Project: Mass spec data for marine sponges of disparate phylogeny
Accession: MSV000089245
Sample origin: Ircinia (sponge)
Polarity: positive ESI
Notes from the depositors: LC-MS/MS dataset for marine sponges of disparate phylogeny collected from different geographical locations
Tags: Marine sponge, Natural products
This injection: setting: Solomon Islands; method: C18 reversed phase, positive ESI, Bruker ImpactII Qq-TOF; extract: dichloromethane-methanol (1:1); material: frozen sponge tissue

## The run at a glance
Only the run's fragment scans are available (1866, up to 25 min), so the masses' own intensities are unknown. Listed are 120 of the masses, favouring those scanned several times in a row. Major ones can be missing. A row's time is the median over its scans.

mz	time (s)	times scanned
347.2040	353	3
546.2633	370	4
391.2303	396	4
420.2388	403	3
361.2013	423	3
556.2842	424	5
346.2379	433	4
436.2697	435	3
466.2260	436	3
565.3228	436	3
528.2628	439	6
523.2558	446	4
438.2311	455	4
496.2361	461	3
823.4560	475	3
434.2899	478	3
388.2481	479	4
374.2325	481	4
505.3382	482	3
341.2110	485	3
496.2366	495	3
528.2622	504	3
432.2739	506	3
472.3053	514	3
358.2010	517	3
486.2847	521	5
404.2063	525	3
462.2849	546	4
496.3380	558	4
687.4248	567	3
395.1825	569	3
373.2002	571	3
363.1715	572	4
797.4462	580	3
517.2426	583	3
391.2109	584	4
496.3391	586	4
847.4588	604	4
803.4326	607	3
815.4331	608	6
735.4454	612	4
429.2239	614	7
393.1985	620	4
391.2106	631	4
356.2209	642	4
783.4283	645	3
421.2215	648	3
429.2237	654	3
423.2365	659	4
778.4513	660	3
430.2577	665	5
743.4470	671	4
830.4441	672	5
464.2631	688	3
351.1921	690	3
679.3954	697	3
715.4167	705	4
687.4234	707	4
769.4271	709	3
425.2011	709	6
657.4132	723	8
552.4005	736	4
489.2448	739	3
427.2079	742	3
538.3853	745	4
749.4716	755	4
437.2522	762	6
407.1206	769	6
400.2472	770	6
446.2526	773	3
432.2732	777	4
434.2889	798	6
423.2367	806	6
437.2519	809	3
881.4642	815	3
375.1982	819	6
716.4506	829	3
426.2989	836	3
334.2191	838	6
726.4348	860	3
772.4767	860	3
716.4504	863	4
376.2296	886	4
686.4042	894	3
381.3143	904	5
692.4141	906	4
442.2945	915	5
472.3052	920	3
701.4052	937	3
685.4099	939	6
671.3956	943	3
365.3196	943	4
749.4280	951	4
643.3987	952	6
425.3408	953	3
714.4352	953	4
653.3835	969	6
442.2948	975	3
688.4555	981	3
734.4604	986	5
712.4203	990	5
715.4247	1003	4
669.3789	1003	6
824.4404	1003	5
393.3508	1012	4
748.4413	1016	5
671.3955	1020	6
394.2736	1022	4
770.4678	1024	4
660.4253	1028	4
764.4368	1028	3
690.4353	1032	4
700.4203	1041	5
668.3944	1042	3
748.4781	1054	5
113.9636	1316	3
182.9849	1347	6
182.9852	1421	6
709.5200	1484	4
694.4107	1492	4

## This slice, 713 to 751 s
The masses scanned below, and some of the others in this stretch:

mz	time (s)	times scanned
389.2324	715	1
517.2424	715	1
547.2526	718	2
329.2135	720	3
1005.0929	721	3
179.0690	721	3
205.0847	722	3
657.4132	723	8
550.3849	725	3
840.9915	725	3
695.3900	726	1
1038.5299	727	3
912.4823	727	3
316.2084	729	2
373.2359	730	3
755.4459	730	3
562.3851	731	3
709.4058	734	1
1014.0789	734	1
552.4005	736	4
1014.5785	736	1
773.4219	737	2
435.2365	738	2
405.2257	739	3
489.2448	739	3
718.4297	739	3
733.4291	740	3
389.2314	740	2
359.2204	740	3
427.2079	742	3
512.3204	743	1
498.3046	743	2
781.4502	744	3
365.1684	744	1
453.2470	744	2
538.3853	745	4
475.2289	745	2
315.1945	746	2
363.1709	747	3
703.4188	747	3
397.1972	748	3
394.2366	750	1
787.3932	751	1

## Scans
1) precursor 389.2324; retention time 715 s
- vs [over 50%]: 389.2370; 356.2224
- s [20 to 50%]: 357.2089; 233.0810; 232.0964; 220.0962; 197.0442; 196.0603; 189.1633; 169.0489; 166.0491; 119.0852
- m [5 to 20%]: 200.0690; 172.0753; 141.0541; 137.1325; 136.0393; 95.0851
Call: C23H33O5+; most likely C23H32O5 as [M+H]+. No structure assigned.

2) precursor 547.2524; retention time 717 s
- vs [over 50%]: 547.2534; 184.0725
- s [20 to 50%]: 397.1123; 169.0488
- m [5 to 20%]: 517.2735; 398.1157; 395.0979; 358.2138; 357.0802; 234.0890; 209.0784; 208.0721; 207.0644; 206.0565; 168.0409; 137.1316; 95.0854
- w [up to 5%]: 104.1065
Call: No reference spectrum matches. No confident formula. Low-mass fragments fit 104.1065 C5H14NO+, 95.0854 C7H11+.

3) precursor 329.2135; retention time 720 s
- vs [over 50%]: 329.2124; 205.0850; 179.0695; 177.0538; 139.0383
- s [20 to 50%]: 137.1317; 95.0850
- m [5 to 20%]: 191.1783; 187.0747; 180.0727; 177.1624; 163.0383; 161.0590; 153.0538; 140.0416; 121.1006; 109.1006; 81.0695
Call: Tentative composition C21H29O3+. A better scan would help confirm this. Estimated probability 0.70.
Annotated peaks:
  81.0695 C6H9+
  95.0850 C7H11+
  109.1006 C8H13+
  121.1006 C9H13+
  139.0383 C7H7O3+
  153.0538 C8H9O3+
  161.0590 C10H9O2+
  163.0383 C9H7O3+
  177.0538 C10H9O3+
  179.0695 C10H11O3+
  187.0747 C12H11O2+
  191.1783 C14H23+
  205.0850 C12H13O3+
  329.2124 C21H29O3+ precursor

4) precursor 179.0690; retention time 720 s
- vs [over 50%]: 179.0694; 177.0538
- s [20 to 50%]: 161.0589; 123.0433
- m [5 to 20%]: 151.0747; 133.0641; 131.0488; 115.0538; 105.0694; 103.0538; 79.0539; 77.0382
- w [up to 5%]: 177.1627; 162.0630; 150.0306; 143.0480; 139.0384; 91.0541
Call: Composition C10H11O3+; not identified further. Estimated probability 1.00.
Annotated peaks:
  77.0382 C6H5+
  79.0539 C6H7+
  91.0541 C7H7+ (C3H4O3 lost)
  103.0538 C8H7+ (C2H4O3 lost)
  105.0694 C8H9+ (C2H2O3 lost)
  115.0538 C9H7+ (CH2O2 + H2O lost)
  123.0433 C7H7O2+ (C3H4O lost)
  131.0488 C9H7O+ (CH4O2 lost)
  133.0641 C9H9O+ (CH2O2 lost)
  139.0384 C7H7O3+ (C3H4 lost)
  143.0480 C10H7O+ (2 H2O lost)
  151.0747 C9H11O2+ (CO lost)
  161.0589 C10H9O2+ (H2O lost)
  179.0694 C10H11O3+ precursor

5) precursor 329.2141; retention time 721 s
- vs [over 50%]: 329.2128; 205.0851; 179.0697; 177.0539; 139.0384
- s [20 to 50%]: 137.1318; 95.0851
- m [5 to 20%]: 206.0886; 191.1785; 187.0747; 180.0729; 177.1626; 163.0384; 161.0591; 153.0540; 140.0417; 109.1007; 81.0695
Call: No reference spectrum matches. No confident formula. Low-mass fragments fit 109.1007 C8H13+, 95.0851 C7H11+, 81.0695 C6H9+.

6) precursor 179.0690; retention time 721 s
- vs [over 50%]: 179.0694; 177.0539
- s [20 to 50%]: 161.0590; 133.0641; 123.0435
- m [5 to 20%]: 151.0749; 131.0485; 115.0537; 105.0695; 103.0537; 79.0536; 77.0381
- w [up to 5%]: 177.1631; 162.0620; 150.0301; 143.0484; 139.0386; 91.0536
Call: Composition C10H11O3+; not identified further. Estimated probability 1.00.
Annotated peaks:
  77.0381 C6H5+
  79.0536 C6H7+
  91.0536 C7H7+ (C3H4O3 lost)
  103.0537 C8H7+ (C2H4O3 lost)
  105.0695 C8H9+ (C2H2O3 lost)
  115.0537 C9H7+ (CH2O2 + H2O lost)
  123.0435 C7H7O2+ (C3H4O lost)
  131.0485 C9H7O+ (CH4O2 lost)
  133.0641 C9H9O+ (CH2O2 lost)
  139.0386 C7H7O3+ (C3H4 lost)
  143.0484 C10H7O+ (2 H2O lost)
  151.0749 C9H11O2+ (CO lost)
  161.0590 C10H9O2+ (H2O lost)
  179.0694 C10H11O3+ precursor

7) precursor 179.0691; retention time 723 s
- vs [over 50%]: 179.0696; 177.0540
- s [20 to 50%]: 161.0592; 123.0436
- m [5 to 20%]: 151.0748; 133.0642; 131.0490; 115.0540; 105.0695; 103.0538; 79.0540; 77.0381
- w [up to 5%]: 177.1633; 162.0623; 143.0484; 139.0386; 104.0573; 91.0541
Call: Composition C10H11O3+; not identified further. Estimated probability 1.00.
Annotated peaks:
  77.0381 C6H5+
  79.0540 C6H7+
  91.0541 C7H7+ (C3H4O3 lost)
  103.0538 C8H7+ (C2H4O3 lost)
  105.0695 C8H9+ (C2H2O3 lost)
  115.0540 C9H7+ (CH2O2 + H2O lost)
  123.0436 C7H7O2+ (C3H4O lost)
  131.0490 C9H7O+ (CH4O2 lost)
  133.0642 C9H9O+ (CH2O2 lost)
  139.0386 C7H7O3+ (C3H4 lost)
  143.0484 C10H7O+ (2 H2O lost)
  151.0748 C9H11O2+ (CO lost)
  161.0592 C10H9O2+ (H2O lost)
  179.0696 C10H11O3+ precursor

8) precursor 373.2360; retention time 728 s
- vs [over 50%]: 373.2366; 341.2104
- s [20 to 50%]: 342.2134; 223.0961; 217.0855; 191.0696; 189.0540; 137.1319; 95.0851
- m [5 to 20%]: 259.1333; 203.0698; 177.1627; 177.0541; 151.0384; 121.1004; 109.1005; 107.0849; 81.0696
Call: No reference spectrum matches. Tentative formulas, best first: C23H33O4+, score 0.61. Assuming C23H33O4+: peaks explained: 341.2104 C22H29O3+, 259.1333 C16H19O3+, 223.0961 C12H15O4+, 217.0855 C13H13O3+, 203.0698 C12H11O3+, 191.0696 C11H11O3+, 189.0540 C11H9O3+, 177.0541 C10H9O3+, 151.0384 C8H7O3+, 121.1004 C9H13+, 109.1005 C8H13+, 107.0849 C8H11+, 95.0851 C7H11+, 81.0696 C6H9+. Precursor loses CH4O to 341.2104.

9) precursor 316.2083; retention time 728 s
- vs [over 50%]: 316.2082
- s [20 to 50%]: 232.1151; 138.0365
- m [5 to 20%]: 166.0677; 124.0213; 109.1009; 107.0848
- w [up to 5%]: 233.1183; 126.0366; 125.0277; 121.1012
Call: Tentative composition C20H30NS+. Estimated probability 0.51.
Annotated peaks:
  107.0848 C8H11+
  109.1009 C8H13+
  121.1012 C9H13+
  124.0213 C6H6NS+
  126.0366 C6H8NS+
  138.0365 C7H8NS+
  166.0677 C9H12NS+
  232.1151 C14H18NS+ (C6H12 lost)
  316.2082 C20H30NS+ precursor

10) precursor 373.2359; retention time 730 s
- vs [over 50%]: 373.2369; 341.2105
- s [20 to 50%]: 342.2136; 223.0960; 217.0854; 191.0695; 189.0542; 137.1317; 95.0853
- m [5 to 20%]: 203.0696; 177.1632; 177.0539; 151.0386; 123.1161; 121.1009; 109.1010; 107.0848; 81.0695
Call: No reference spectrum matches. Tentative formulas, best first: C23H33O4+, score 0.62. Assuming C23H33O4+: fragment formulas: 341.2105 C22H29O3+, 223.0960 C12H15O4+, 217.0854 C13H13O3+, 203.0696 C12H11O3+, 191.0695 C11H11O3+, 189.0542 C11H9O3+, 177.0539 C10H9O3+, 151.0386 C8H7O3+, 123.1161 C9H15+, 121.1009 C9H13+, 109.1010 C8H13+, 107.0848 C8H11+, 95.0853 C7H11+, 81.0695 C6H9+. Precursor loses CH4O to 341.2105.

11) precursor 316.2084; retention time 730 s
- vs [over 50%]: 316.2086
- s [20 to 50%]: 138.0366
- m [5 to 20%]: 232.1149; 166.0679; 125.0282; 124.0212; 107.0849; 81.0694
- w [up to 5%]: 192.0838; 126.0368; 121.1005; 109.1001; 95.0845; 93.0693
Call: Tentative composition C20H30NS+. Estimated probability 0.51.
Annotated peaks:
  81.0694 C6H9+
  93.0693 C7H9+
  95.0845 C7H11+
  107.0849 C8H11+
  109.1001 C8H13+
  121.1005 C9H13+
  124.0212 C6H6NS+
  126.0368 C6H8NS+
  138.0366 C7H8NS+
  166.0679 C9H12NS+
  192.0838 C11H14NS+
  232.1149 C14H18NS+ (C6H12 lost)
  316.2086 C20H30NS+ precursor

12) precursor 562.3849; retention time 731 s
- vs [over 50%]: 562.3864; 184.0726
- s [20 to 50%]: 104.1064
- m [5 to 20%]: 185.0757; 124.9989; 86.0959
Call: LPC 21:2, C29H56NO7P, [M+H]+; lysophosphatidylcholine by its class-specific fragments.
Annotated peaks:
  86.0959 C5H12N+
  104.1064 C5H14NO+
  124.9989 C2H6O4P+
  184.0726 C5H15NO4P+
  562.3864 C29H57NO7P+ precursor

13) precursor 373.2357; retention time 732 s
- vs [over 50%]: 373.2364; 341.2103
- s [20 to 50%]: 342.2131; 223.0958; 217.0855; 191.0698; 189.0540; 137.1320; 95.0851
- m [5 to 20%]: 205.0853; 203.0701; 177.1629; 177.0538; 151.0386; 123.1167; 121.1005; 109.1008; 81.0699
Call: Tentative composition C23H33O4+. A better scan would help confirm this. Estimated probability 0.66.
Annotated peaks:
  81.0699 C6H9+
  95.0851 C7H11+
  109.1008 C8H13+
  121.1005 C9H13+
  123.1167 C9H15+
  151.0386 C8H7O3+
  177.0538 C10H9O3+
  189.0540 C11H9O3+
  191.0698 C11H11O3+
  203.0701 C12H11O3+
  205.0853 C12H13O3+
  217.0855 C13H13O3+
  223.0958 C12H15O4+
  341.2103 C22H29O3+ (CH4O lost)
  373.2364 C23H33O4+ precursor

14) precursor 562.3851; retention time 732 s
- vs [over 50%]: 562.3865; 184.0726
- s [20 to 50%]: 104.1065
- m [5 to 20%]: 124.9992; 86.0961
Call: Likely the lipid LPC 21:2 (C29H56NO7P, [M+H]+). Estimated probability 0.79.
Annotated peaks:
  86.0961 C5H12N+
  104.1065 C5H14NO+
  124.9992 C2H6O4P+
  184.0726 C5H15NO4P+
  562.3865 C29H57NO7P+ precursor

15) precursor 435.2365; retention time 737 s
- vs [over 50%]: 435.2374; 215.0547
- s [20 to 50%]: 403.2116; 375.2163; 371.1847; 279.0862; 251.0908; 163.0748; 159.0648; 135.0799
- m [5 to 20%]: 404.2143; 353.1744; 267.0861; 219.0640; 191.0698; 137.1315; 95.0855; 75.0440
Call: C24H35O7+; most likely C24H34O7 as [M+H]+. No structure assigned. Estimated probability 0.79.
Annotated peaks:
  75.0440 C3H7O2+
  95.0855 C7H11+
  135.0799 C9H11O+
  159.0648 C7H11O4+
  163.0748 C10H11O2+
  191.0698 C11H11O3+
  215.0547 C9H11O6+
  219.0640 C12H11O4+
  251.0908 C13H15O5+
  267.0861 C13H15O6+
  279.0862 C14H15O6+
  353.1744 C22H25O4+
  371.1847 C22H27O5+
  375.2163 C22H31O5+ (C2H4O2 lost)
  403.2116 C23H31O6+ (CH4O lost)
  435.2374 C24H35O7+ precursor

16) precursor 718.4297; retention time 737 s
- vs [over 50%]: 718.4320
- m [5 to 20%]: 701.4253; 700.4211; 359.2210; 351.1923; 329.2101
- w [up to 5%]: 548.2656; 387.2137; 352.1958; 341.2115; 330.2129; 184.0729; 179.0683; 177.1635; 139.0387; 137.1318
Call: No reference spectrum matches. No confident formula. Precursor loses H2O to 700.4211.

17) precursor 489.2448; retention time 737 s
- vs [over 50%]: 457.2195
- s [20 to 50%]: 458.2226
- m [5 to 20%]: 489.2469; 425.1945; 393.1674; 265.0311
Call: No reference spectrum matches. Tentative formulas, best first: C25H38NaO8+, score 0.31. Precursor loses CH4O to 457.2195.

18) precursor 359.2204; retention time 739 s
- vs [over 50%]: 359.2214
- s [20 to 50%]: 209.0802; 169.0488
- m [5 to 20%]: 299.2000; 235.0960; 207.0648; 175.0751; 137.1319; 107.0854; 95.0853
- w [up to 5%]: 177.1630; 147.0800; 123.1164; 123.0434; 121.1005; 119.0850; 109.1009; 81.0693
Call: C22H31O4+; most likely C22H30O4 as [M+H]+. No structure assigned. Estimated probability 0.85.
Annotated peaks:
  81.0693 C6H9+
  95.0853 C7H11+
  107.0854 C8H11+
  109.1009 C8H13+
  119.0850 C9H11+
  121.1005 C9H13+
  123.0434 C7H7O2+
  123.1164 C9H15+
  147.0800 C10H11O+
  169.0488 C8H9O4+
  175.0751 C11H11O2+
  207.0648 C11H11O4+
  209.0802 C11H13O4+
  235.0960 C13H15O4+
  299.2000 C20H27O2+ (C2H4O2 lost)
  359.2214 C22H31O4+ precursor

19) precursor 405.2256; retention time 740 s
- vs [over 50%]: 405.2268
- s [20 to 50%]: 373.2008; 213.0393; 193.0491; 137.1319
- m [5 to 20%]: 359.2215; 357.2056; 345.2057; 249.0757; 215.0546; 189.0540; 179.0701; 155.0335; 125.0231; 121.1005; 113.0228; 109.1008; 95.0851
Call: C23H33O6+; most likely C23H32O6 as [M+H]+. No structure assigned. Estimated probability 0.93.
Annotated peaks:
  95.0851 C7H11+
  109.1008 C8H13+
  113.0228 C5H5O3+
  121.1005 C9H13+
  125.0231 C6H5O3+
  155.0335 C7H7O4+
  179.0701 C10H11O3+
  189.0540 C11H9O3+
  193.0491 C10H9O4+
  213.0393 C9H9O6+
  215.0546 C9H11O6+
  249.0757 C13H13O5+
  345.2057 C21H29O4+ (C2H4O2 lost)
  357.2056 C22H29O4+ (CH4O2 lost)
  359.2215 C22H31O4+ (CH2O2 lost)
  373.2008 C22H29O5+ (CH4O lost)
  405.2268 C23H33O6+ precursor

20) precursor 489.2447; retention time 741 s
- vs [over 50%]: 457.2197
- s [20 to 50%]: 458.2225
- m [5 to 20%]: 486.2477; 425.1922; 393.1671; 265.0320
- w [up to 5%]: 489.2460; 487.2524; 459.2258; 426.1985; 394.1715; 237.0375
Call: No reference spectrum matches. Tentative formulas, best first: C25H38NaO8+, score 0.23. Precursor loses CH4O to 457.2197.

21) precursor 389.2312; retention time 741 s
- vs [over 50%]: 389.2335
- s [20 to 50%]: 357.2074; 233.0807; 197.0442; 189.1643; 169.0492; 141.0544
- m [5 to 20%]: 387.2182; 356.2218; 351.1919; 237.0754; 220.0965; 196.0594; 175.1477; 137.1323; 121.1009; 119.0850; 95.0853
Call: C23H33O5+; most likely C23H32O5 as [M+H]+. No structure assigned. Estimated probability 0.93.
Annotated peaks:
  95.0853 C7H11+
  119.0850 C9H11+
  121.1009 C9H13+
  141.0544 C7H9O3+
  169.0492 C8H9O4+
  175.1477 C13H19+
  189.1643 C14H21+
  197.0442 C9H9O5+
  233.0807 C13H13O4+
  237.0754 C12H13O5+
  357.2074 C22H29O4+ (CH4O lost)
  389.2335 C23H33O5+ precursor

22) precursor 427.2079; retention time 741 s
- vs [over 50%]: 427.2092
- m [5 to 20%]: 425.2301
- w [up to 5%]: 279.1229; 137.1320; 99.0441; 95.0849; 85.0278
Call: Tentative composition C23H32NaO6+. This ion alone may not settle the call. Estimated probability 0.87.
Annotated peaks:
  85.0278 C4H5O2+
  95.0849 C7H11+
  99.0441 C5H7O2+
  279.1229 C15H19O5+
  427.2092 C23H32NaO6+ precursor

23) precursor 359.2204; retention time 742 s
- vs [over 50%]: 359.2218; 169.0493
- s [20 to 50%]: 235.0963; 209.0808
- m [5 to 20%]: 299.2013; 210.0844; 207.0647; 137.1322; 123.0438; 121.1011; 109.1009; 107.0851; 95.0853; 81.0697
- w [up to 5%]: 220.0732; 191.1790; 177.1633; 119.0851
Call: C22H31O4+; most likely C22H30O4 as [M+H]+. No structure assigned. Estimated probability 0.86.
Annotated peaks:
  81.0697 C6H9+
  95.0853 C7H11+
  107.0851 C8H11+
  109.1009 C8H13+
  119.0851 C9H11+
  121.1011 C9H13+
  123.0438 C7H7O2+
  169.0493 C8H9O4+
  191.1790 C14H23+
  207.0647 C11H11O4+
  209.0808 C11H13O4+
  235.0963 C13H15O4+
  299.2013 C20H27O2+ (C2H4O2 lost)
  359.2218 C22H31O4+ precursor

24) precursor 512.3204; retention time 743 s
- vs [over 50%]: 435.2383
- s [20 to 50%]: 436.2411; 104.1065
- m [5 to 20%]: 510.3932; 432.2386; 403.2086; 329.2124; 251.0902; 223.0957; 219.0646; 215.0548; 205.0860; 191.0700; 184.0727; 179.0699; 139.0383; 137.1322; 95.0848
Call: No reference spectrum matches. Tentative formulas, best first: C27H46NO8+, score 0.54. Assuming C27H46NO8+: peaks explained: 435.2383 C24H35O7+, 432.2386 C24H34NO6+, 251.0902 C13H15O5+, 223.0957 C12H15O4+, 219.0646 C12H11O4+, 215.0548 C9H11O6+, 205.0860 C12H13O3+, 191.0700 C11H11O3+, 179.0699 C10H11O3+, 139.0383 C7H7O3+, 104.1065 C5H14NO+, 95.0848 C7H11+.

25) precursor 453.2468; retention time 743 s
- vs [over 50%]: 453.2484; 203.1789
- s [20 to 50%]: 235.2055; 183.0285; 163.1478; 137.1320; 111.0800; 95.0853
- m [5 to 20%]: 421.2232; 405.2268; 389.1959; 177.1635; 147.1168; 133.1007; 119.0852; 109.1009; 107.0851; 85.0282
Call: C24H37O8+; most likely C24H36O8 as [M+H]+. No structure assigned. Estimated probability 0.81.
Annotated peaks:
  85.0282 C4H5O2+
  95.0853 C7H11+
  107.0851 C8H11+
  109.1009 C8H13+
  111.0800 C7H11O+
  119.0852 C9H11+
  133.1007 C10H13+
  147.1168 C11H15+
  163.1478 C12H19+
  183.0285 C8H7O5+
  203.1789 C15H23+
  235.2055 C16H27O+
  389.1959 C22H29O6+
  405.2268 C23H33O6+ (CH4O2 lost)
  421.2232 C23H33O7+ (CH4O lost)
  453.2484 C24H37O8+ precursor

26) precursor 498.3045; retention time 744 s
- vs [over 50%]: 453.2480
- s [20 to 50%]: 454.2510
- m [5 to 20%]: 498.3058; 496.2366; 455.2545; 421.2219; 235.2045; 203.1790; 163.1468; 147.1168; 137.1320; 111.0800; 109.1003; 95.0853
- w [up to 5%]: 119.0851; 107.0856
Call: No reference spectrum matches. No confident formula. Precursor loses C2H7N to 453.2480. Low-mass fragments fit 147.1168 C11H15+, 95.0853 C7H11+.

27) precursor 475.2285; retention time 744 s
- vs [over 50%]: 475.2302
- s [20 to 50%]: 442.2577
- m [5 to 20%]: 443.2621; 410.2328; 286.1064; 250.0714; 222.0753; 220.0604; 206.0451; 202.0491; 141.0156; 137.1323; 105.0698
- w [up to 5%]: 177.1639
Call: Elutes with scan 25, and together they fit one molecule, C24H36O8, as [M+H]+ there and [M+Na]+ here. That would make the ion C24H36NaO8+.

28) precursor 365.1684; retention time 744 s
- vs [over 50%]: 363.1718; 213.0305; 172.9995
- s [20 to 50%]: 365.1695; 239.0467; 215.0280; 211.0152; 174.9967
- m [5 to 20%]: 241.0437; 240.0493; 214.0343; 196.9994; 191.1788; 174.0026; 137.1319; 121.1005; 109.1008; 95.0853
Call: Tentative composition C21H28ClO3+. What was isolated is the M+2 isotope of that ion. Estimated probability 0.70.

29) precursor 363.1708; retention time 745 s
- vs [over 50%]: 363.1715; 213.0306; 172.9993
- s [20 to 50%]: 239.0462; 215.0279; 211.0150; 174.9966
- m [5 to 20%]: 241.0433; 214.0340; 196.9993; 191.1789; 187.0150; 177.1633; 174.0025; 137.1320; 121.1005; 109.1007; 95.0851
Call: Composition C21H28ClO3+; not identified further. Estimated probability 0.93.
Annotated peaks:
  95.0851 C7H11+
  109.1007 C8H13+
  121.1005 C9H13+
  172.9993 C7H6ClO3+
  187.0150 C8H8ClO3+
  191.1789 C14H23+
  196.9993 C9H6ClO3+
  211.0150 C10H8ClO3+
  213.0306 C10H10ClO3+
  239.0462 C12H12ClO3+
  363.1715 C21H28ClO3+ precursor

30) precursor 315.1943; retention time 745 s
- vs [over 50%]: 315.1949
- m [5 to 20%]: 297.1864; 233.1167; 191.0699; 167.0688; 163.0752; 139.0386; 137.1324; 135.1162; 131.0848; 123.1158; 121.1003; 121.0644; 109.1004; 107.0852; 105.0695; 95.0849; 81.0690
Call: Composition C20H27O3+; not identified further. Estimated probability 1.00.
Annotated peaks:
  81.0690 C6H9+
  95.0849 C7H11+
  105.0695 C8H9+
  107.0852 C8H11+
  109.1004 C8H13+
  121.0644 C8H9O+
  121.1003 C9H13+
  123.1158 C9H15+
  131.0848 C10H11+
  135.1162 C10H15+
  139.0386 C7H7O3+
  163.0752 C10H11O2+
  167.0688 C9H11O3+
  191.0699 C11H11O3+
  233.1167 C14H17O3+ (C6H10 lost)
  297.1864 C20H25O2+ (H2O lost)
  315.1949 C20H27O3+ precursor

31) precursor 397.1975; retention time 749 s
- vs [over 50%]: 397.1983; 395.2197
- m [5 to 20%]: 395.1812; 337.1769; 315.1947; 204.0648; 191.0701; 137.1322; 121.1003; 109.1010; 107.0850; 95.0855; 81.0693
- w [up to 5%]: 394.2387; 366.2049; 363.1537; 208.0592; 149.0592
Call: Tentative composition C22H30NaO5+.

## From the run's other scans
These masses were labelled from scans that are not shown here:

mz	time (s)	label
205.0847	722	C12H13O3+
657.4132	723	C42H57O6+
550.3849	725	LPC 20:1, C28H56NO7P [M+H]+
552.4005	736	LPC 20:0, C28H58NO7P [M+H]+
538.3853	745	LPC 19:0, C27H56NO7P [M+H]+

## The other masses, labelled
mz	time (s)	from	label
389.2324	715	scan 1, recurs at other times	probably C23H32O5 [M+H]+ (perhaps background, or a peak's tail)
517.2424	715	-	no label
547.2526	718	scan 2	no label
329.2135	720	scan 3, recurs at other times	tentatively C21H29O3+ (perhaps background, or a peak's tail)
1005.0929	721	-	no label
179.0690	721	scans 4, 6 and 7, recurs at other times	C10H11O3+ (perhaps background, or a peak's tail)
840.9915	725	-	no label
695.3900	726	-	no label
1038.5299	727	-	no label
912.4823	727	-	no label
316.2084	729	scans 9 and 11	tentatively C20H30NS+
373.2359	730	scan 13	tentatively C23H33O4+
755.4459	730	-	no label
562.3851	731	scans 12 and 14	LPC 21:2, C29H56NO7P [M+H]+
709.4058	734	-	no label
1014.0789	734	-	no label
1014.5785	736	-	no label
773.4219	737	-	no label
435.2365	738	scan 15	probably C24H34O7 [M+H]+
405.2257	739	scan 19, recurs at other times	probably C23H32O6 [M+H]+ (perhaps background, or a peak's tail)
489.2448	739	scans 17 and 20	no label
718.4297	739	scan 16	no label
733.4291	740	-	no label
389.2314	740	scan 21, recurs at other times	probably C23H32O5 [M+H]+ (perhaps background, or a peak's tail)
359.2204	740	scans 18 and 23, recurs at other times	probably C22H30O4 [M+H]+ (perhaps background, or a peak's tail)
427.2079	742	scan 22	tentatively C23H32NaO6+
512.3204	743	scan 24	no label
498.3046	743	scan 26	no label
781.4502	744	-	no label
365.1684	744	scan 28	perhaps an isotope peak of C21H28ClO3+
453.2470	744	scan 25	probably C24H36O8 [M+H]+
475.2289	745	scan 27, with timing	probably [M+Na]+ of the molecule that gives 453.2470 (C24H36O8)
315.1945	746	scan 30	C20H27O3+
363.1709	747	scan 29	C21H28ClO3+
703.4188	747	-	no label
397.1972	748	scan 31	tentatively C22H30NaO5+
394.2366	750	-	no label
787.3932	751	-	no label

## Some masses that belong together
- At 744 s, 2 masses probably come from one molecule, C24H36O8: 453.2470 [M+H]+ and 475.2289 [M+Na]+.